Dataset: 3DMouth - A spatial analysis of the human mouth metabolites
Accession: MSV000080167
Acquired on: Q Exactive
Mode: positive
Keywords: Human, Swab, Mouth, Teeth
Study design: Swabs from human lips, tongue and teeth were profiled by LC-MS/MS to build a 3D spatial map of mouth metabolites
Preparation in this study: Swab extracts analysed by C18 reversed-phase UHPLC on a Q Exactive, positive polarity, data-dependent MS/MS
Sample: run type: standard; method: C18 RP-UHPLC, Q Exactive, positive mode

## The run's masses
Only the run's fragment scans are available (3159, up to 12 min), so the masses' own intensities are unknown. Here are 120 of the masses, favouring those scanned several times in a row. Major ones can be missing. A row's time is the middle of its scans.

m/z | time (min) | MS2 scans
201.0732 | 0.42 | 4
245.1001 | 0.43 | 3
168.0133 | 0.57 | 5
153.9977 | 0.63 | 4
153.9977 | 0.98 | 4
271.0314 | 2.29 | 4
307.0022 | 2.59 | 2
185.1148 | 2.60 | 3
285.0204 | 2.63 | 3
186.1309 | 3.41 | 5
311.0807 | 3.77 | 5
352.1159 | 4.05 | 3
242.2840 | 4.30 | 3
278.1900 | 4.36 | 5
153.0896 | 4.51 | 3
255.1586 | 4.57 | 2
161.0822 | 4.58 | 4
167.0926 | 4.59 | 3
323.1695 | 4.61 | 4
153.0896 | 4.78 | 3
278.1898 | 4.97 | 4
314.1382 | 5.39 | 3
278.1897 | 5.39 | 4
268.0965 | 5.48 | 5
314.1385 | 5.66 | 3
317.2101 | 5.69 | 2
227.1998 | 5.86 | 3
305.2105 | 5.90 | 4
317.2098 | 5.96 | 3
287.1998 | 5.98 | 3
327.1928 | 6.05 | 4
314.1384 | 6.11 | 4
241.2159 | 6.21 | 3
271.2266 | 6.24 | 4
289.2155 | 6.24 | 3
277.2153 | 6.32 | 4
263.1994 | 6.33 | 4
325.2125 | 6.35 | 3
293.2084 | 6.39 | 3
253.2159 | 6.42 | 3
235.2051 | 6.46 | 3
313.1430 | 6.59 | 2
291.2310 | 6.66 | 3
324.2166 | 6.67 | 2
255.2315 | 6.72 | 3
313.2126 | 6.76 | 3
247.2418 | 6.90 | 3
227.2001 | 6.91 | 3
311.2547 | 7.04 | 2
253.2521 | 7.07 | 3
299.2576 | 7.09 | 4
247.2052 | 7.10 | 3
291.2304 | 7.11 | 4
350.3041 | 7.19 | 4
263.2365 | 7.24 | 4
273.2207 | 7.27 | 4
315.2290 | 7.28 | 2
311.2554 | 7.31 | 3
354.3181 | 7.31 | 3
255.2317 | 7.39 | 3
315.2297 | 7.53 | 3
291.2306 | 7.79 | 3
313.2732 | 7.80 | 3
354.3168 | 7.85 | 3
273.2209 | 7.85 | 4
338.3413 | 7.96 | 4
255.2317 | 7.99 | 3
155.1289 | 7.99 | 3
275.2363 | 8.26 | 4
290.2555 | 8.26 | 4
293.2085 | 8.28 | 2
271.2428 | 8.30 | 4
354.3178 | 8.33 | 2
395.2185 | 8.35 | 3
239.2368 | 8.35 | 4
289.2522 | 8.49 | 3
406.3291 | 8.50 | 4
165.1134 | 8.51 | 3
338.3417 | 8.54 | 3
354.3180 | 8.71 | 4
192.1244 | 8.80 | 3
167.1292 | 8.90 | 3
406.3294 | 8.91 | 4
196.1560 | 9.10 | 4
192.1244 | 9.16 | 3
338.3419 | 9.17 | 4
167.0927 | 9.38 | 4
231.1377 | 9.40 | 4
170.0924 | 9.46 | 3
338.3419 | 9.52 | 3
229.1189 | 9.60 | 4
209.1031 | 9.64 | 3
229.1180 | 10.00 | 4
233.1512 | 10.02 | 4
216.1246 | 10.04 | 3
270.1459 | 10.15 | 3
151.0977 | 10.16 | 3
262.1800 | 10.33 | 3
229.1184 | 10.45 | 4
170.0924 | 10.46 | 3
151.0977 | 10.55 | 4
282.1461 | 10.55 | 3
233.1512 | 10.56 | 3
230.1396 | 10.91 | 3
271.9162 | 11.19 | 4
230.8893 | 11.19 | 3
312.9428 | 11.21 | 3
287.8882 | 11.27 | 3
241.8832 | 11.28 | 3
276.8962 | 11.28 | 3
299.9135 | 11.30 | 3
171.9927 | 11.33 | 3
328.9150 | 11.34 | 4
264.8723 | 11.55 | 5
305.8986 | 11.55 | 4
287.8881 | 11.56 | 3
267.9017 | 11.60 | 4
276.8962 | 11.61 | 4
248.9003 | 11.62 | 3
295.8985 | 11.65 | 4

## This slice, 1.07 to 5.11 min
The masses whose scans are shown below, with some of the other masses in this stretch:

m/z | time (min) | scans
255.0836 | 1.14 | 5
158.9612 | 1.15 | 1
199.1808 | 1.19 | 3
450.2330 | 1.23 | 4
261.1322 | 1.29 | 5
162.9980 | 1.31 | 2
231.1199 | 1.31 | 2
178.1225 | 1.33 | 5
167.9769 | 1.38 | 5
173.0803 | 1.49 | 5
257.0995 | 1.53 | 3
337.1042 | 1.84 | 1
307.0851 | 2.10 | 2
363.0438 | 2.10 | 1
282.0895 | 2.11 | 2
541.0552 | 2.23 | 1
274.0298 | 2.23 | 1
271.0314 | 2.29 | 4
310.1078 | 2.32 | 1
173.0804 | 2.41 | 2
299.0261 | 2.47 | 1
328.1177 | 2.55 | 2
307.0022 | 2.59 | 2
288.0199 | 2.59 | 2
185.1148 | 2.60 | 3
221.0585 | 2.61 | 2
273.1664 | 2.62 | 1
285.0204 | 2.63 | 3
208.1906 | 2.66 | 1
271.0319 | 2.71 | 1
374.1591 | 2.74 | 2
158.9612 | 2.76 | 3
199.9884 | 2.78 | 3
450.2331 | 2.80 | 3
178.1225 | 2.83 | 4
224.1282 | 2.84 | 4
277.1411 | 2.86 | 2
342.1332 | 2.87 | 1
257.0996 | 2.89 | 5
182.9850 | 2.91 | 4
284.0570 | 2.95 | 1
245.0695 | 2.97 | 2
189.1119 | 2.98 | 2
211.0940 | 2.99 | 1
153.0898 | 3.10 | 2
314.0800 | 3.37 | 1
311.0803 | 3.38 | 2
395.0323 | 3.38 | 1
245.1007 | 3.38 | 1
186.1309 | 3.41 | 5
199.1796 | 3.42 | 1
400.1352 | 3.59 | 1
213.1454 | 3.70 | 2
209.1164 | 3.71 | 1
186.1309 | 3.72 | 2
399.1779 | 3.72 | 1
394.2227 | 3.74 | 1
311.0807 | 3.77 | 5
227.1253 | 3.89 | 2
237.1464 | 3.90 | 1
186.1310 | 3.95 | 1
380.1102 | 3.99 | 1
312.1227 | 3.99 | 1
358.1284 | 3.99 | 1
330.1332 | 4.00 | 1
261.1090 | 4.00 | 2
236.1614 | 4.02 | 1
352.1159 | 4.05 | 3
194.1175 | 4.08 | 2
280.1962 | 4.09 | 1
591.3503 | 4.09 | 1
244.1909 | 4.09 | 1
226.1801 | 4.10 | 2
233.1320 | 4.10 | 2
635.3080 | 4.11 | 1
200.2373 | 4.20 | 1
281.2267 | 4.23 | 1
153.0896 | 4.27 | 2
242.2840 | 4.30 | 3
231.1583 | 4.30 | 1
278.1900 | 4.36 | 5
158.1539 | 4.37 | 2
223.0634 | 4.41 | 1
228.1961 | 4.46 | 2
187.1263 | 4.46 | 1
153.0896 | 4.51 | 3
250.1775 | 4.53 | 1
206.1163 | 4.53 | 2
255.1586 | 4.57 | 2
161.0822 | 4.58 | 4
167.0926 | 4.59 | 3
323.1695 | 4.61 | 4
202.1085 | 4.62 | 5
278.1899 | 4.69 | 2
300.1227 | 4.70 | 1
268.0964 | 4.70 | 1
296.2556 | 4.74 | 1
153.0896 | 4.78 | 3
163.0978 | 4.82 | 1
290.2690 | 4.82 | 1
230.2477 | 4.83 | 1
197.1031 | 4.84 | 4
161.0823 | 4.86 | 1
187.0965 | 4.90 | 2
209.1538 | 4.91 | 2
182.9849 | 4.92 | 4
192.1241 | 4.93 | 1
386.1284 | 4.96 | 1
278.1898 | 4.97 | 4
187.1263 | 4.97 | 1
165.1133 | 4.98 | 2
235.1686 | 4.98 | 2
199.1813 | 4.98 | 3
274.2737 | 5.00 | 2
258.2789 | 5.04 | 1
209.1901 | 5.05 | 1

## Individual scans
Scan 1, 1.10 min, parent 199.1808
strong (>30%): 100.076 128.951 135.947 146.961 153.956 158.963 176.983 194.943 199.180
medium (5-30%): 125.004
Best ion formula, uncertain: C11H23N2O+. The call may need more than this one scan. Much of the strong signal is not assigned to this ion.

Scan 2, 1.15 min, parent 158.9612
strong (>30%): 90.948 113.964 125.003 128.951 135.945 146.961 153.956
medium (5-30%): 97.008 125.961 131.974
Likely inorganic or metal-containing ion.

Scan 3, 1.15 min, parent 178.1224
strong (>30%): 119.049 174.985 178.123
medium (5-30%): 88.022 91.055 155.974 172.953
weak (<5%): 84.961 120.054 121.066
Composition C11H16NO+; not identified further.

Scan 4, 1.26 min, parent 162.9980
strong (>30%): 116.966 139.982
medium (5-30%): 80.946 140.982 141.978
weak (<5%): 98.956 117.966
Likely inorganic or metal-containing ion.

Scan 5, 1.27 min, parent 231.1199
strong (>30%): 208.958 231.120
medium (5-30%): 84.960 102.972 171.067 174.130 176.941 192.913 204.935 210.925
Best ion formula, uncertain: C9H20NaO5+. A better scan would help confirm this. Much of the strong signal is not assigned to this ion.

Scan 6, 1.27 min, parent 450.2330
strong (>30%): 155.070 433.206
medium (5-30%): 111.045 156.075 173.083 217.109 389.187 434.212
Best ion formula, uncertain: C20H36NO10+. A better scan would help confirm this.

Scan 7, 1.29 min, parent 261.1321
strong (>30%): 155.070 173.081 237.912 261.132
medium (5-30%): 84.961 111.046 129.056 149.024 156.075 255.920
Probably not a sample metabolite as such: magnesium adduct ion, MgC12H19N3O2+.

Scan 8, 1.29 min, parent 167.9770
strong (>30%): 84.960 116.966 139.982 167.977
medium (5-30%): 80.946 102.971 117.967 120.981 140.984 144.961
Likely inorganic or metal-containing ion.

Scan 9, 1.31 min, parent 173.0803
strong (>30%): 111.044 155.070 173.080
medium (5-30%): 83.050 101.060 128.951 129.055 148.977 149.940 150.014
Composition C8H13O4+; not identified further.

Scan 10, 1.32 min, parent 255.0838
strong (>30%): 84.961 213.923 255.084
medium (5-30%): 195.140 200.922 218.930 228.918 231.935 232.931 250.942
Best ion formula, uncertain: C10H16NaO6+. Another ion of the same compound would help confirm this. Much of the strong signal is not assigned to this ion.

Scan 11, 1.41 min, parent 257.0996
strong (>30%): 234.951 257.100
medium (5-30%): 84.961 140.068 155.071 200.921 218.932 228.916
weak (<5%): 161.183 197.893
Composition C10H18NaO6+; not identified further. Another ion of the same compound would help confirm this. Much of the strong signal is not assigned to this ion.

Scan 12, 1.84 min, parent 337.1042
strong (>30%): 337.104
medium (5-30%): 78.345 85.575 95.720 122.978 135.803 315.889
Best ion formula, uncertain: C18H18NaO5+. Another ion of the same compound would help confirm this.

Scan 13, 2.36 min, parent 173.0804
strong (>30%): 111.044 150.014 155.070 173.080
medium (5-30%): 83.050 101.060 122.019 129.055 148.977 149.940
Peaks explained: 155.070 C8H11O3+, 129.055 C6H9O3+, 111.044 C6H7O2+, 101.060 C5H9O2+, 83.050 C5H7O+. Composition C8H13O4+; not identified further. May be an in-source fragment.

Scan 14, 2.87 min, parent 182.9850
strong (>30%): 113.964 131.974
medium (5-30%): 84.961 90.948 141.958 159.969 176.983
Likely inorganic or metal-containing ion.

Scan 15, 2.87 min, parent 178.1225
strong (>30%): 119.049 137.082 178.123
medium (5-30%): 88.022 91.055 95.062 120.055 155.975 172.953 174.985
Composition C11H16NO+; not identified further. A better scan would help confirm this.

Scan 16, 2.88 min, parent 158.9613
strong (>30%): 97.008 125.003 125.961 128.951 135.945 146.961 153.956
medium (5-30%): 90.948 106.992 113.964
Likely inorganic or metal-containing ion.

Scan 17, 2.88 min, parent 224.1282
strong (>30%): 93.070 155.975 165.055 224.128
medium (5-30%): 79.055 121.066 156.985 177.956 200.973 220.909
Best ion formula, uncertain: C12H18NO3+.

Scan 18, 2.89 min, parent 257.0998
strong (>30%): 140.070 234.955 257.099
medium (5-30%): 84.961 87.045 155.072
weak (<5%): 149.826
By mass alone: 87.045 C4H7O2+.

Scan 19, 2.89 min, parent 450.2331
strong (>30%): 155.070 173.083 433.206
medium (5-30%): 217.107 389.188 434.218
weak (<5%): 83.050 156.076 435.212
Fragments: 217.107 C10H17O5+, 155.070 C8H11O3+, 83.050 C5H7O+. Composition C20H36NO10+; not identified further. Likely class: Carboxylic acids and derivatives.

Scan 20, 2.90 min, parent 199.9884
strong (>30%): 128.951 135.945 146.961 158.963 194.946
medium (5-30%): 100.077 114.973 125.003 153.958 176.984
Likely inorganic or metal-containing ion.

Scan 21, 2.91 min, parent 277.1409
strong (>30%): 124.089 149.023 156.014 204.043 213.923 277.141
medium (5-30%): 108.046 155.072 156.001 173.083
Unknown.

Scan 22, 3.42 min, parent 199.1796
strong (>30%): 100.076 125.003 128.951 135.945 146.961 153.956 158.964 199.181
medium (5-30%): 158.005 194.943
Best ion formula, uncertain: C11H23N2O+. The call may need more than this one scan. Much of the strong signal is not assigned to this ion.

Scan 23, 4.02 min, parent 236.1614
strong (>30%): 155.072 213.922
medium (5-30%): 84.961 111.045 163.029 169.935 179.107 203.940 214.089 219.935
Unknown.

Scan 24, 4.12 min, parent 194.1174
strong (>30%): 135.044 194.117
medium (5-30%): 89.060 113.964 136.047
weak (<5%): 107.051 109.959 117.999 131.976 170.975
Composition C11H16NO2+; not identified further.

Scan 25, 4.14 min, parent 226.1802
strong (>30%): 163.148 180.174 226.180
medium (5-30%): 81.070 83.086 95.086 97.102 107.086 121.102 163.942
Composition C13H24NO2+; not identified further.
Structure candidates, most likely first: 13-amino-13-oxotridecanoic acid, NC(=O)CCCCCCCCCCCC(=O)O as [M+H-H2O]+ (in silico): 0.09 | azacyclotetradecane-2,14-dione, O=C1CCCCCCCCCCCC(=O)N1 as [M+H]+: 0.03 | 12-(methylamino)-12-oxododecanoic acid, CNC(=O)CCCCCCCCCCC(=O)O as [M+H-H2O]+: 0.03 | other: 0.85

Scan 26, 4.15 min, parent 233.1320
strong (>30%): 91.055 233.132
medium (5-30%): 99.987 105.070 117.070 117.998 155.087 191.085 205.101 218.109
Assigned product ions: 105.070 C8H9+, 91.055 C7H7+. Composition C18H17+; not identified further.

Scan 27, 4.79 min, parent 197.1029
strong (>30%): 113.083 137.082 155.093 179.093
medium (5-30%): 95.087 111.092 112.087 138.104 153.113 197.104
Fragments: 179.093 C8H11N4O+, 155.093 C6H11N4O+, 137.082 C6H9N4+, 113.083 C4H9N4+. Likely formula C8H12N4O2 ([M+H]+, ion C8H13N4O2+).

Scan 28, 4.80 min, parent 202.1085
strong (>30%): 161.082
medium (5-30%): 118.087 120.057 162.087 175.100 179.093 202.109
Composition C10H12N5+; not identified further. A better scan would help confirm this.

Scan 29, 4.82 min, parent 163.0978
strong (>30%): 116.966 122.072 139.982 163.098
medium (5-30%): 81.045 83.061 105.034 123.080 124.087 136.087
Composition C8H11N4+; not identified further. A better scan would help confirm this.

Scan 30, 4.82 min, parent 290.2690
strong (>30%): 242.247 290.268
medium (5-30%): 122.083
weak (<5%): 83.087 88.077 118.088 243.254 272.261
Best ion formula, uncertain: C16H36NO3+. The call may need more than this one scan.

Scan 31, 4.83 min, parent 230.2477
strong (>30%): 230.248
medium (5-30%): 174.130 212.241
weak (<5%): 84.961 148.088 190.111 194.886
Best ion formula, uncertain: C14H32NO+.

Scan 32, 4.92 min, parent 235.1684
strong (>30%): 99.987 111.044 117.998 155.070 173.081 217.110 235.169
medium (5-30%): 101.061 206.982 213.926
Best ion formula, uncertain: C15H23O2+. The call may need more than this one scan. Much of the strong signal is not assigned to this ion.

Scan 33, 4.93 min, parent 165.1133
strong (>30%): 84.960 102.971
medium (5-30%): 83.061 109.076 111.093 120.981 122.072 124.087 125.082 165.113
Assigned product ions: 125.082 C5H9N4+, 124.087 C6H10N3+, 122.072 C6H8N3+, 109.076 C6H9N2+. Best ion formula, uncertain: C8H13N4+. Much of the strong signal is not assigned to this ion.

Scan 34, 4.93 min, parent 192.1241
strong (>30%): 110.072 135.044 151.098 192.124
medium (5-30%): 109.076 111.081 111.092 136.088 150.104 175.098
Best ion formula, uncertain: C9H14N5+. The call may need more than this one scan.

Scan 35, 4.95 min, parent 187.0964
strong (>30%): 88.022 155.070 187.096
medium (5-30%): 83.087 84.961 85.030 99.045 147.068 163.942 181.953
Best ion formula, uncertain: C8H12N4Na+. Another ion of the same compound would help confirm this. Much of the strong signal is not assigned to this ion.

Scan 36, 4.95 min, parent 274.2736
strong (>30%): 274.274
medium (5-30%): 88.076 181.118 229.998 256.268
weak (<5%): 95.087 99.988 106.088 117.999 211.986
Composition C16H36NO2+; not identified further.

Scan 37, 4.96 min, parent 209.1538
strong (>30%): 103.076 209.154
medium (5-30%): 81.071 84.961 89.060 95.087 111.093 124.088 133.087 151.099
Composition C13H21O2+; not identified further. A better scan would help confirm this.

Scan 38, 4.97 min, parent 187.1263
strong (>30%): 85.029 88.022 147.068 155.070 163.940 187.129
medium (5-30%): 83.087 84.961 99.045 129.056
Best ion formula, uncertain: C9H19N2S+. The call may need more than this one scan. Much of the strong signal is not assigned to this ion.

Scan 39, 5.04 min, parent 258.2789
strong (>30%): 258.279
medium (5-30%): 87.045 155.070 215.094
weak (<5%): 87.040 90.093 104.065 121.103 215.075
Best ion formula, uncertain: C16H36NO+. A better scan would help confirm this.

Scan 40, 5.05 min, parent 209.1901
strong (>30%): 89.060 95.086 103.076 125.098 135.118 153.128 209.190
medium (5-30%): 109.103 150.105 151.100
Composition C14H25O+; not identified further.

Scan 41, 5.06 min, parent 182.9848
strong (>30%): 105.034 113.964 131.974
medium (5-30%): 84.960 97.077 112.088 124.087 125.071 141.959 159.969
Likely inorganic or metal-containing ion.

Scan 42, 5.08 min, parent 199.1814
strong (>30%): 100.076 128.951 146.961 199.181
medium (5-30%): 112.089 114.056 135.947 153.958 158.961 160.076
Best ion formula, uncertain: C11H23N2O+. The call may need more than this one scan. Much of the strong signal is not assigned to this ion.

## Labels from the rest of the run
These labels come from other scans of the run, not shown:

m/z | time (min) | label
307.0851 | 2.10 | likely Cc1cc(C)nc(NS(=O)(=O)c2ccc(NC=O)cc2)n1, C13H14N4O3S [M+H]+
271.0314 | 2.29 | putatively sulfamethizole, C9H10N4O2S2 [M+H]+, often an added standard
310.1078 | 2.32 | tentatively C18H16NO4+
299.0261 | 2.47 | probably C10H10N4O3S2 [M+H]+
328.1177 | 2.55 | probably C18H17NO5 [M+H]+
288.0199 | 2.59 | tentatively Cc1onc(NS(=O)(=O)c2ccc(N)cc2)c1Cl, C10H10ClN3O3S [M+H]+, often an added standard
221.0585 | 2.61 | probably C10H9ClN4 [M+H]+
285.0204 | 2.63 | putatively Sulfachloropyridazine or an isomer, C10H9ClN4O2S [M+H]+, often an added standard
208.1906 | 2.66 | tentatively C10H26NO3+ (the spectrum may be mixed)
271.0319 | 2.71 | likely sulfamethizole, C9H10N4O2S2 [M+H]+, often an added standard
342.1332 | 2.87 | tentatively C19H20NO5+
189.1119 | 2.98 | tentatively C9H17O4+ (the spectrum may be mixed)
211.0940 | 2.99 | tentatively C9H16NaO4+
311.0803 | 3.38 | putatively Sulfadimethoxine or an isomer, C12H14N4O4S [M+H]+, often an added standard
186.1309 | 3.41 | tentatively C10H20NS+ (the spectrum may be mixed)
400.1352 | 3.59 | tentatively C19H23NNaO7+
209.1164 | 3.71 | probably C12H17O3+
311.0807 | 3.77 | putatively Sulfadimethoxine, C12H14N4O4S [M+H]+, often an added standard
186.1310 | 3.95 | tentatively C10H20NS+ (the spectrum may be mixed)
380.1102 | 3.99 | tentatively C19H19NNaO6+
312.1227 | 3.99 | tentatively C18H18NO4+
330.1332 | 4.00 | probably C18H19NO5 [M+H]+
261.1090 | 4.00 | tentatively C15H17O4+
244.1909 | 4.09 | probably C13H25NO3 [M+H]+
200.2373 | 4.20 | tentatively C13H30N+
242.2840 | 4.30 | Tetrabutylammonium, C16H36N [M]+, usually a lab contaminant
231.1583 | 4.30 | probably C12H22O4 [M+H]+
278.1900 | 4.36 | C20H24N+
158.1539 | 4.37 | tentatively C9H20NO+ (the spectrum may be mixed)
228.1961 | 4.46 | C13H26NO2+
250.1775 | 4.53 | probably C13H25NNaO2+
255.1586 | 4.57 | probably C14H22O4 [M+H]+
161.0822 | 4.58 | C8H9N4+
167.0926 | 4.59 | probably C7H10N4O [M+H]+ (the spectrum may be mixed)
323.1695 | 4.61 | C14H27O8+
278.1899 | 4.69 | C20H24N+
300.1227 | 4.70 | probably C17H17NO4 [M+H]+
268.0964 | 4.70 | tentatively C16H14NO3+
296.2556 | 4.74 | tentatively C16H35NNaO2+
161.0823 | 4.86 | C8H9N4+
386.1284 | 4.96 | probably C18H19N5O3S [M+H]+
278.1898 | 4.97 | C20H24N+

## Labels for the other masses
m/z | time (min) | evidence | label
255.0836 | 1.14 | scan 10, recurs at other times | tentatively C10H16NaO6+ (the spectrum may be mixed) (perhaps background, or a peak's tail)
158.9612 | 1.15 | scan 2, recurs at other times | probably an inorganic or metal-containing ion (perhaps background, or a peak's tail)
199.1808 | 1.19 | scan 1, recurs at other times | tentatively C11H23N2O+ (the spectrum may be mixed) (perhaps background, or a peak's tail)
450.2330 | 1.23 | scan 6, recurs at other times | tentatively C20H36NO10+ (perhaps background, or a peak's tail)
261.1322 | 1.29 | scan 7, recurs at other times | probably a magnesium adduct ion (perhaps background, or a peak's tail)
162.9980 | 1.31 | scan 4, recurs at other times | probably an inorganic or metal-containing ion (perhaps background, or a peak's tail)
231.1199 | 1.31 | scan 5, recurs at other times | tentatively C9H20NaO5+ (the spectrum may be mixed) (perhaps background, or a peak's tail)
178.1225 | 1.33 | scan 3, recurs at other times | probably C11H16NO+ (perhaps background, or a peak's tail)
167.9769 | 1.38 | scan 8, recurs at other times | probably an inorganic or metal-containing ion (perhaps background, or a peak's tail)
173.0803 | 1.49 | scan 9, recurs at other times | probably C8H13O4+ (perhaps background, or a peak's tail)
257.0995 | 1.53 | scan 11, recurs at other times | probably C10H18NaO6+ (the spectrum may be mixed) (perhaps background, or a peak's tail)
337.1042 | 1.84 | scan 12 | tentatively C18H18NaO5+
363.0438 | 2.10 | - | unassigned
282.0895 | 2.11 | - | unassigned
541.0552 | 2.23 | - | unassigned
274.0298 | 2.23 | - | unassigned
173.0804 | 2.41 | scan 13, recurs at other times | probably C8H13O4+ (perhaps background, or a peak's tail)
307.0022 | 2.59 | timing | probably [M+Na]+ of the molecule that gives 285.0204 (putatively Sulfachloropyridazine or an isomer), often an added standard
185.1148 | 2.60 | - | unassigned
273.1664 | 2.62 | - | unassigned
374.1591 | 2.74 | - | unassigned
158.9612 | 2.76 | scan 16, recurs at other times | probably an inorganic or metal-containing ion (perhaps background, or a peak's tail)
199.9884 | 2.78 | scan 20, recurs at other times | probably an inorganic or metal-containing ion (perhaps background, or a peak's tail)
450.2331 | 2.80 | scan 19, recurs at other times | C20H36NO10+ (perhaps background, or a peak's tail)
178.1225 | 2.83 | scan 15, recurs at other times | probably C11H16NO+ (perhaps background, or a peak's tail)
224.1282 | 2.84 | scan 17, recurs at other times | tentatively C12H18NO3+ (perhaps background, or a peak's tail)
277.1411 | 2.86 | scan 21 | unassigned
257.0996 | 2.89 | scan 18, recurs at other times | unassigned (perhaps background, or a peak's tail)
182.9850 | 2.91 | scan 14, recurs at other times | probably an inorganic or metal-containing ion (perhaps background, or a peak's tail)
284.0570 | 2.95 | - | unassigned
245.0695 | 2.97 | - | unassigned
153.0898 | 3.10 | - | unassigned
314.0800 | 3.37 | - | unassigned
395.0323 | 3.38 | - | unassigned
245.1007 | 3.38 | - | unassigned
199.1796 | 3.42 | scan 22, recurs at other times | tentatively C11H23N2O+ (the spectrum may be mixed) (perhaps background, or a peak's tail)
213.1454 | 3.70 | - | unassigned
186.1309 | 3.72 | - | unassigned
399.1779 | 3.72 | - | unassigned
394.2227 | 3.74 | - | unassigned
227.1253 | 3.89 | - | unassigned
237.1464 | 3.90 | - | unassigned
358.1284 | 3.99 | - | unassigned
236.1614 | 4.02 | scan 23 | unassigned
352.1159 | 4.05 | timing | probably [M+Na]+ of the molecule that gives 330.1332 (C18H19NO5)
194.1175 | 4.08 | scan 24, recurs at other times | C11H16NO2+ (perhaps background, or a peak's tail)
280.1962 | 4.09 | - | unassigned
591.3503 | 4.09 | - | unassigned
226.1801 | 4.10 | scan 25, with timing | probably [M+H-H2O]+ of the molecule that gives 244.1909 (C13H25NO3)
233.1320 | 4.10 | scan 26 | C18H17+
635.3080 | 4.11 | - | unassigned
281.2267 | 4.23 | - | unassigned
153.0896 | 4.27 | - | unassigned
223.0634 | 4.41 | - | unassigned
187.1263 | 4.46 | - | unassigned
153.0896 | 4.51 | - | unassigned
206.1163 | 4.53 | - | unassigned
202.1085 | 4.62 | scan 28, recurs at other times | probably C10H12N5+ (perhaps background, or a peak's tail)
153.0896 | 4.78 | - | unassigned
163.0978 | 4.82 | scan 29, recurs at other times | probably C8H11N4+ (perhaps background, or a peak's tail)
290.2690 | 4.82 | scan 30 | tentatively C16H36NO3+
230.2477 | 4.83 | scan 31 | tentatively C14H32NO+
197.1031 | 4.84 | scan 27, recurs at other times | probably C8H12N4O2 [M+H]+ (perhaps background, or a peak's tail)
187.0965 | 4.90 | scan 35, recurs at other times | tentatively C8H12N4Na+ (the spectrum may be mixed) (perhaps background, or a peak's tail)
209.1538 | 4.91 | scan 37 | probably C13H21O2+
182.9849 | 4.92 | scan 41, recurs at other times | probably an inorganic or metal-containing ion (perhaps background, or a peak's tail)
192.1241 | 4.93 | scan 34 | tentatively C9H14N5+
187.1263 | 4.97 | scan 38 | tentatively C9H19N2S+ (the spectrum may be mixed)
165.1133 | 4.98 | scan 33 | tentatively C8H13N4+ (the spectrum may be mixed)
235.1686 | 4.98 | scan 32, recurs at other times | tentatively C15H23O2+ (the spectrum may be mixed) (perhaps background, or a peak's tail)
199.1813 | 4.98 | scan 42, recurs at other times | tentatively C11H23N2O+ (the spectrum may be mixed) (perhaps background, or a peak's tail)
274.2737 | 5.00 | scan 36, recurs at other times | probably C16H36NO2+ (perhaps background, or a peak's tail)
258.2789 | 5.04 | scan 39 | tentatively C16H36NO+
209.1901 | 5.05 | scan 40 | probably C14H25O+

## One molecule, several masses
- At 2.63 min, 2 masses probably come from one molecule, putatively Sulfachloropyridazine or an isomer (C10H9ClN4O2S), often an added standard: 285.0204 [M+H]+ and 307.0022 [M+Na]+.
- At 4.00 min, 2 masses probably come from one molecule, C18H19NO5: 330.1332 [M+H]+ and 352.1159 [M+Na]+.
- At 4.09 min, 2 masses probably come from one molecule, C13H25NO3: 244.1909 [M+H]+ and 226.1801 [M+H-H2O]+.